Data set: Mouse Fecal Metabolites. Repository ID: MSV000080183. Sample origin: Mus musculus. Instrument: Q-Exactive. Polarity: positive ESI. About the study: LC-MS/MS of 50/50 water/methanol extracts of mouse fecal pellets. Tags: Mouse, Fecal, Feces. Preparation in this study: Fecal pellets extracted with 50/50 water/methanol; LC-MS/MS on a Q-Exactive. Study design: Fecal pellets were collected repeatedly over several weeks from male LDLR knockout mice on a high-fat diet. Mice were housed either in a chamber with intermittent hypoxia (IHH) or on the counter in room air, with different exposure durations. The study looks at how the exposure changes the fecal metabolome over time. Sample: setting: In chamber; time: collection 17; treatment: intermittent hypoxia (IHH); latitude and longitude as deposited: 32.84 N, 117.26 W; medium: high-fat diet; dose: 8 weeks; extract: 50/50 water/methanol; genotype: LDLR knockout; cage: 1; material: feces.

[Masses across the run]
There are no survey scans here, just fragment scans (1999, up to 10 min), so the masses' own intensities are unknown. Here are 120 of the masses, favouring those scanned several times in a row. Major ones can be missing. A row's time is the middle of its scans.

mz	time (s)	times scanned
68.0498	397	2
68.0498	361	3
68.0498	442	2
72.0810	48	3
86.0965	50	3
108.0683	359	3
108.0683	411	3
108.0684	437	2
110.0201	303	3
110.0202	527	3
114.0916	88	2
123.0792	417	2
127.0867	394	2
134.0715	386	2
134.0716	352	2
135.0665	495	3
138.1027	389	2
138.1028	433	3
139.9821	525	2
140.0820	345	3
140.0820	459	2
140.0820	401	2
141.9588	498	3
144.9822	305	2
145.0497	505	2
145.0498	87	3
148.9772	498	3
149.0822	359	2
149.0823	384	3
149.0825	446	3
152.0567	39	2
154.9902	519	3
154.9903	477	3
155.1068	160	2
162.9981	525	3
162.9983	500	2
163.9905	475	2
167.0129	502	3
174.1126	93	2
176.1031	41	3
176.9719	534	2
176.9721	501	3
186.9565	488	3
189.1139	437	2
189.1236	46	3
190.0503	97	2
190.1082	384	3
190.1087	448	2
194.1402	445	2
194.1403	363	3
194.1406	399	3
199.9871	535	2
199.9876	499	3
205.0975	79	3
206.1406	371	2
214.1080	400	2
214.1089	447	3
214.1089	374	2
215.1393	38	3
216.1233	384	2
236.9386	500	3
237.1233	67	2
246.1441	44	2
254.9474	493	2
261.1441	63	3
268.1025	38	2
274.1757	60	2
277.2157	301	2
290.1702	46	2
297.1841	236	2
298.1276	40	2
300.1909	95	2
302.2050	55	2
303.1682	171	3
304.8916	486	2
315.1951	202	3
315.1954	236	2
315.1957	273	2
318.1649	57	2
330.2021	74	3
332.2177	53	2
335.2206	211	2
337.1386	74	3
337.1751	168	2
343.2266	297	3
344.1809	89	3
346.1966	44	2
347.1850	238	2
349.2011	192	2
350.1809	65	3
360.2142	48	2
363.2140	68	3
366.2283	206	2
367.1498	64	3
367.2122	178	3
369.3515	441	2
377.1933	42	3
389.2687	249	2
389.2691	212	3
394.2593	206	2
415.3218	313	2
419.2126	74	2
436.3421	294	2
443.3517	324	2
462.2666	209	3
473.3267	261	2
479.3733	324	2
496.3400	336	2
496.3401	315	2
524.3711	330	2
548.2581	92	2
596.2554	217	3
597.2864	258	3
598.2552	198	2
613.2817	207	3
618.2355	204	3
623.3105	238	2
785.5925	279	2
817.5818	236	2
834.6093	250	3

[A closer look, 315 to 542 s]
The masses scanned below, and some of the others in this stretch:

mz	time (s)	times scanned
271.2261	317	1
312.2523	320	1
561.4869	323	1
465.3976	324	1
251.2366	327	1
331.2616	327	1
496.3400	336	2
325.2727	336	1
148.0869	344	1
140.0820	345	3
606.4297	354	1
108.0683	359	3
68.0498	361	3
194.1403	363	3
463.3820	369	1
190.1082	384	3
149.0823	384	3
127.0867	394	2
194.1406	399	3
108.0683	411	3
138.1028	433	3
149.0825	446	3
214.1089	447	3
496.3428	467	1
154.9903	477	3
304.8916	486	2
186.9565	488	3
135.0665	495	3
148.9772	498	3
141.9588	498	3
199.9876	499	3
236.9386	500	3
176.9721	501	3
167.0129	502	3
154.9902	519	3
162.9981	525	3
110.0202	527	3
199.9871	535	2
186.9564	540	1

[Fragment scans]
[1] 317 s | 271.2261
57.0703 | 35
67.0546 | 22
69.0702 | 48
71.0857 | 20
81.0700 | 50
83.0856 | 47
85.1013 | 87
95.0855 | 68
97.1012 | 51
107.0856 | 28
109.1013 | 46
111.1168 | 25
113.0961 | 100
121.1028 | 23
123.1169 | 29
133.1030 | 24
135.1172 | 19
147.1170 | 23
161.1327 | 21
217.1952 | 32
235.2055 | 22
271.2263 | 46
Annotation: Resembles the [M+H]+ spectrum of FA 18:1;O2 (m/z 315.2530); the precursor differs by -C2H4O. 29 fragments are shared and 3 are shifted. Formula C16H30O3, [M+H]+. The formula is firmer than the structure.
Annotated peaks: m/z 57.0703 C4H9+; m/z 67.0546 C5H7+; m/z 69.0702 C5H9+; m/z 71.0857 C5H11+; m/z 81.0700 C6H9+; m/z 83.0856 C6H11+; m/z 85.1013 C6H13+; m/z 95.0855 C7H11+; m/z 97.1012 C7H13+; m/z 107.0856 C8H11+; m/z 109.1013 C8H13+; m/z 113.0961 C7H13O+; m/z 123.1169 C9H15+; m/z 135.1172 C10H15+; m/z 147.1170 C11H15+; m/z 217.1952 C16H25+ loss of 3 H2O; m/z 235.2055 C16H27O+ loss of 2 H2O; m/z 271.2263 C16H31O3+ (precursor)

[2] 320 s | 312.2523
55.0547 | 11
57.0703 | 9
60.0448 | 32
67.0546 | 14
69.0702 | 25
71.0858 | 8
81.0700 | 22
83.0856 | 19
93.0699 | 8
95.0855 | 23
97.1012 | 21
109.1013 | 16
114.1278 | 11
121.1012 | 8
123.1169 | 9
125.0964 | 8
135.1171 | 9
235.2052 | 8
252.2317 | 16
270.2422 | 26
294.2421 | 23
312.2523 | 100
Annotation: The ion is C18H34NO3+. Estimated probability 0.99.
Annotated peaks: m/z 55.0547 C4H7+; m/z 57.0703 C4H9+; m/z 60.0448 C2H6NO+; m/z 67.0546 C5H7+; m/z 69.0702 C5H9+; m/z 71.0858 C5H11+; m/z 81.0700 C6H9+; m/z 83.0856 C6H11+; m/z 93.0699 C7H9+; m/z 95.0855 C7H11+; m/z 97.1012 C7H13+; m/z 109.1013 C8H13+; m/z 114.1278 C7H16N+; m/z 121.1012 C9H13+; m/z 123.1169 C9H15+; m/z 125.0964 C8H13O+; m/z 135.1171 C10H15+; m/z 235.2052 C16H27O+ loss of C2H7NO2; m/z 252.2317 C16H30NO+ loss of C2H4O2; m/z 270.2422 C16H32NO2+ loss of C2H2O; m/z 294.2421 C18H32NO2+ loss of H2O; m/z 312.2523 C18H34NO3+ (precursor)

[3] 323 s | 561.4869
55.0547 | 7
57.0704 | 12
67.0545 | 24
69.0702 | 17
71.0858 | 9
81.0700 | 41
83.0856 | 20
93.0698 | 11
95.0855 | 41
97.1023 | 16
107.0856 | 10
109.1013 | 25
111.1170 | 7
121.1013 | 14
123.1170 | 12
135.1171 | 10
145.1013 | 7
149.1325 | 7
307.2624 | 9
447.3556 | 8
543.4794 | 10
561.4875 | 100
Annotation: The ion is C36H65O4+. Estimated probability 1.00.
Annotated peaks: m/z 55.0547 C4H7+; m/z 57.0704 C4H9+; m/z 67.0545 C5H7+; m/z 69.0702 C5H9+; m/z 71.0858 C5H11+; m/z 81.0700 C6H9+; m/z 83.0856 C6H11+; m/z 93.0698 C7H9+; m/z 95.0855 C7H11+; m/z 97.1023 C7H13+; m/z 107.0856 C8H11+; m/z 109.1013 C8H13+; m/z 111.1170 C8H15+; m/z 121.1013 C9H13+; m/z 123.1170 C9H15+; m/z 135.1171 C10H15+; m/z 145.1013 C11H13+; m/z 149.1325 C11H17+; m/z 307.2624 C20H35O2+; m/z 543.4794 C36H63O3+ loss of H2O; m/z 561.4875 C36H65O4+ (precursor)

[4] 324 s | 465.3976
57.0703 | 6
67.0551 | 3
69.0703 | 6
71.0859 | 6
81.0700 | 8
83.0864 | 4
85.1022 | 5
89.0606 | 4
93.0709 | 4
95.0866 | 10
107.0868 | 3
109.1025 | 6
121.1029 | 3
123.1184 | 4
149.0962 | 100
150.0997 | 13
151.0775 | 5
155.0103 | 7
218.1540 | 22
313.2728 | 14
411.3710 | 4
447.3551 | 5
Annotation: Small ions: 95.0866 C7H11+, 81.0700 C6H9+, 71.0859 C5H11+, 69.0703 C5H9+, 57.0703 C4H9+. No formula scored well. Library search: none.

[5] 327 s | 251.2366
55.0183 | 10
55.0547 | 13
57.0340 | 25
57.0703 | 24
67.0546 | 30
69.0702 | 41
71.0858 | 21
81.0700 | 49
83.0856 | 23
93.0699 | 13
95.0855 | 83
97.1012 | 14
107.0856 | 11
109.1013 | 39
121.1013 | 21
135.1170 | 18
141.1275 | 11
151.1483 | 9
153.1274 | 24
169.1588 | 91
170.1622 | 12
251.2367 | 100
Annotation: The ion is C17H31O+. Estimated probability 1.00.
Annotated peaks: m/z 55.0183 C3H3O+; m/z 55.0547 C4H7+; m/z 57.0340 C3H5O+; m/z 57.0703 C4H9+; m/z 67.0546 C5H7+; m/z 69.0702 C5H9+; m/z 71.0858 C5H11+; m/z 81.0700 C6H9+; m/z 83.0856 C6H11+; m/z 93.0699 C7H9+; m/z 95.0855 C7H11+; m/z 97.1012 C7H13+; m/z 107.0856 C8H11+; m/z 109.1013 C8H13+; m/z 121.1013 C9H13+; m/z 135.1170 C10H15+; m/z 141.1275 C9H17O+; m/z 151.1483 C11H19+; m/z 153.1274 C10H17O+ loss of C7H14; m/z 169.1588 C11H21O+ loss of C6H10; m/z 251.2367 C17H31O+ (precursor)

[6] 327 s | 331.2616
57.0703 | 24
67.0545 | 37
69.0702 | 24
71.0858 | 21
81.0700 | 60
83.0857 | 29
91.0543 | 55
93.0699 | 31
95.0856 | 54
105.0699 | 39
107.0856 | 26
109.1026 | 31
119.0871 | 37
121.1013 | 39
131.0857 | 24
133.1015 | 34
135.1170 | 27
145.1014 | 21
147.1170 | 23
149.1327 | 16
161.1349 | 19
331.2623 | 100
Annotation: The ion is C22H35O2+. Estimated probability 1.00.
Annotated peaks: m/z 57.0703 C4H9+; m/z 67.0545 C5H7+; m/z 69.0702 C5H9+; m/z 71.0858 C5H11+; m/z 81.0700 C6H9+; m/z 83.0857 C6H11+; m/z 91.0543 C7H7+; m/z 93.0699 C7H9+; m/z 95.0856 C7H11+; m/z 105.0699 C8H9+; m/z 107.0856 C8H11+; m/z 121.1013 C9H13+; m/z 131.0857 C10H11+; m/z 133.1015 C10H13+; m/z 135.1170 C10H15+; m/z 145.1014 C11H13+; m/z 147.1170 C11H15+; m/z 149.1327 C11H17+; m/z 331.2623 C22H35O2+ (precursor)

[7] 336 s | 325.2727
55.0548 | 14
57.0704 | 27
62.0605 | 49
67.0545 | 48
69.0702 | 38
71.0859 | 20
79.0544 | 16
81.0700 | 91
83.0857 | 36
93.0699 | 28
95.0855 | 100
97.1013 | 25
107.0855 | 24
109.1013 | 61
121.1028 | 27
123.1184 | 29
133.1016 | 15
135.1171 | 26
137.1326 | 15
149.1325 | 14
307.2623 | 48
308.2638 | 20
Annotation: Tentative composition C20H37O3+. A better scan would help confirm this. Estimated probability 0.89.
Annotated peaks: m/z 55.0548 C4H7+; m/z 57.0704 C4H9+; m/z 67.0545 C5H7+; m/z 69.0702 C5H9+; m/z 71.0859 C5H11+; m/z 79.0544 C6H7+; m/z 81.0700 C6H9+; m/z 83.0857 C6H11+; m/z 93.0699 C7H9+; m/z 95.0855 C7H11+; m/z 97.1013 C7H13+; m/z 107.0855 C8H11+; m/z 109.1013 C8H13+; m/z 133.1016 C10H13+; m/z 135.1171 C10H15+; m/z 137.1326 C10H17+; m/z 149.1325 C11H17+; m/z 307.2623 C20H35O2+ loss of H2O

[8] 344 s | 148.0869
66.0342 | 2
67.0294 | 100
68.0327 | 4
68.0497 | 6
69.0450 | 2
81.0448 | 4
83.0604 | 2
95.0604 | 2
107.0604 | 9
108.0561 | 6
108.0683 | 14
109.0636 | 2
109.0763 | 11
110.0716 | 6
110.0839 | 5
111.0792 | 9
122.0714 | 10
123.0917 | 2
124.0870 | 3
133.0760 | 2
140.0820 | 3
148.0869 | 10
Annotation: The ion is C8H10N3+. Estimated probability 0.95.
Annotated peaks: m/z 67.0294 C3H3N2+ loss of C5H7N; m/z 68.0497 C4H6N+ loss of C4H4N2; m/z 81.0448 C4H5N2+ loss of C4H5N; m/z 107.0604 C6H7N2+ loss of C2H3N; m/z 108.0561 C5H6N3+ loss of C3H4; m/z 108.0683 C6H8N2+•; m/z 109.0763 C6H9N2+ loss of C2HN; m/z 110.0716 C5H8N3+ loss of C3H2; m/z 122.0714 C6H8N3+ loss of C2H2; m/z 148.0869 C8H10N3+ (precursor)

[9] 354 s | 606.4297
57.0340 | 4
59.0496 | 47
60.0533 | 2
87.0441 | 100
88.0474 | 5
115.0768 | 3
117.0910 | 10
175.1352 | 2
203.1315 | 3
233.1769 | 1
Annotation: Small ions: 87.0441 C4H7O2+, 59.0496 C3H7O+. Ranked ion formulas (unconfirmed): C42H56NO2+, score 0.28. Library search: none.

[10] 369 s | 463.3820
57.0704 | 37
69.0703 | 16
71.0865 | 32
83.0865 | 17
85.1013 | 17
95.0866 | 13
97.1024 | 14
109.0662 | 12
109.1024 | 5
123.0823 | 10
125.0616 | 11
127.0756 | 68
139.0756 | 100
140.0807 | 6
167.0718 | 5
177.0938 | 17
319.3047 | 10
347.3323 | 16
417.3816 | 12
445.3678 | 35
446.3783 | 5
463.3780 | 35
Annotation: The ion is C29H51O4+. Estimated probability 0.98.
Annotated peaks: m/z 57.0704 C4H9+; m/z 69.0703 C5H9+; m/z 71.0865 C5H11+; m/z 83.0865 C6H11+; m/z 85.1013 C6H13+; m/z 95.0866 C7H11+; m/z 127.0756 C7H11O2+; m/z 139.0756 C8H11O2+; m/z 347.3323 C24H43O+; m/z 445.3678 C29H49O3+ loss of H2O; m/z 463.3780 C29H51O4+ (precursor)
Structure candidates for C29H50O4 [M+H]+, most likely first: CC1=C(C)C(=O)C2(CCC(C)(O)CCCC(C)CCCC(C)CCCC(C)C)OC2(C)C1=O 13%; Alpha-Tocospiro A, CC(=O)C1(O)C(C)=C(C)C(=O)C12CCC(C)(CCCC(C)CCCC(C)CCCC(C)C)O2 13%; CC1=C(CCC(C)(O)CCCC(C)CCCC(C)CCCC(C)C)C(=O)C2(C)OC2(C)C1=O 10%; CC1=C2CCC(C)(CCCC(C)CCCC(C)CCCC(C)C)OC23OC3(C)C(C)(O)C1=O 8%; CC1=C(C)C(=O)C2(C)OC(C)(CCCC(C)CCCC(C)CCCC(C)C)CCC2(O)C1=O 7%; other 49%

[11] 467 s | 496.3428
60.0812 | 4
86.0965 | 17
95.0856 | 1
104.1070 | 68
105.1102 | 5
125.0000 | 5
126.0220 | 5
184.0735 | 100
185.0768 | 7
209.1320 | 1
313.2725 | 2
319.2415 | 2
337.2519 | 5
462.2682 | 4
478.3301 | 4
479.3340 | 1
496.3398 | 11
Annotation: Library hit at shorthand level: LPC 16:0 | C24H50NO7P | [M+H]+. The spectrum gives chain length, not branching or attachment site.
Annotated peaks: m/z 60.0812 C3H10N+; m/z 86.0965 C5H12N+; m/z 104.1070 C5H14NO+; m/z 125.0000 C2H6O4P+; m/z 184.0735 C5H15NO4P+; m/z 313.2725 C19H37O3+; m/z 478.3301 C24H49NO6P+ loss of H2O; m/z 496.3398 C24H51NO7P+ (precursor)

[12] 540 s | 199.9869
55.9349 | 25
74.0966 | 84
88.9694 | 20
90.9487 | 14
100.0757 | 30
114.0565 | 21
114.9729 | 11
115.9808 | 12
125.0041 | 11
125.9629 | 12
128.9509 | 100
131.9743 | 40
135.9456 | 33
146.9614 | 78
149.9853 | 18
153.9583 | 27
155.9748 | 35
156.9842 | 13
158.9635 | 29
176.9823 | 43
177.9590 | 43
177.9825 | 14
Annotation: Reads as inorganic or metal-containing ion. Estimated probability 0.80.

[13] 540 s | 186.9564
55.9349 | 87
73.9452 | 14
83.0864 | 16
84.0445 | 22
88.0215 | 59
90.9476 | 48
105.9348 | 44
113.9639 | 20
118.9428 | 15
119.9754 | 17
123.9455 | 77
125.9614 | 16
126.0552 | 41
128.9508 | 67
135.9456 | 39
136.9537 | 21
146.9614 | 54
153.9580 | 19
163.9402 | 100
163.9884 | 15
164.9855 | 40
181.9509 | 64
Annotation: Reads as inorganic or metal-containing ion. Estimated probability 0.80.

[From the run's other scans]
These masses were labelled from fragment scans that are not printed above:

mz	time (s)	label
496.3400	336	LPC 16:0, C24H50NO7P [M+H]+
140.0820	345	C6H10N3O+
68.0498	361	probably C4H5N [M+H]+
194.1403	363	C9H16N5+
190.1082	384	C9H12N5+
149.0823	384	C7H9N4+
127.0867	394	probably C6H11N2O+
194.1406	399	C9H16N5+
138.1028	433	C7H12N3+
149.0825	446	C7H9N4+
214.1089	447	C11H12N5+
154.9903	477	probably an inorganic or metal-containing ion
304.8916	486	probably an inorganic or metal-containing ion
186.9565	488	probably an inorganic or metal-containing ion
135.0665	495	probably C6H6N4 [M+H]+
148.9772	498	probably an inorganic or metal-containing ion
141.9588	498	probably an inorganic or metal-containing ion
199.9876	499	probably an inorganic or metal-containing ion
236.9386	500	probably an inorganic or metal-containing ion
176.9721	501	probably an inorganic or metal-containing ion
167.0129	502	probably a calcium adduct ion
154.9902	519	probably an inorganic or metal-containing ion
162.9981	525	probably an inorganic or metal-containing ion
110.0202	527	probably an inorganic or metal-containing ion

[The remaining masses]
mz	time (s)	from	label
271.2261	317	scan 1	probably C16H30O3 [M+H]+
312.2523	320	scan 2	C18H34NO3+
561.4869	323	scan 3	C36H65O4+
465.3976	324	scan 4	no label
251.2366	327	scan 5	C17H31O+
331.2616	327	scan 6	C22H35O2+
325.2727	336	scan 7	tentatively C20H37O3+
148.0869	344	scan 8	C8H10N3+
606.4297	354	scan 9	no label
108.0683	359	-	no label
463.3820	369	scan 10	C29H51O4+
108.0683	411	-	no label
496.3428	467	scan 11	putatively LPC 16:0, C24H50NO7P [M+H]+
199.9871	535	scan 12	probably an inorganic or metal-containing ion
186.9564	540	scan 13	probably an inorganic or metal-containing ion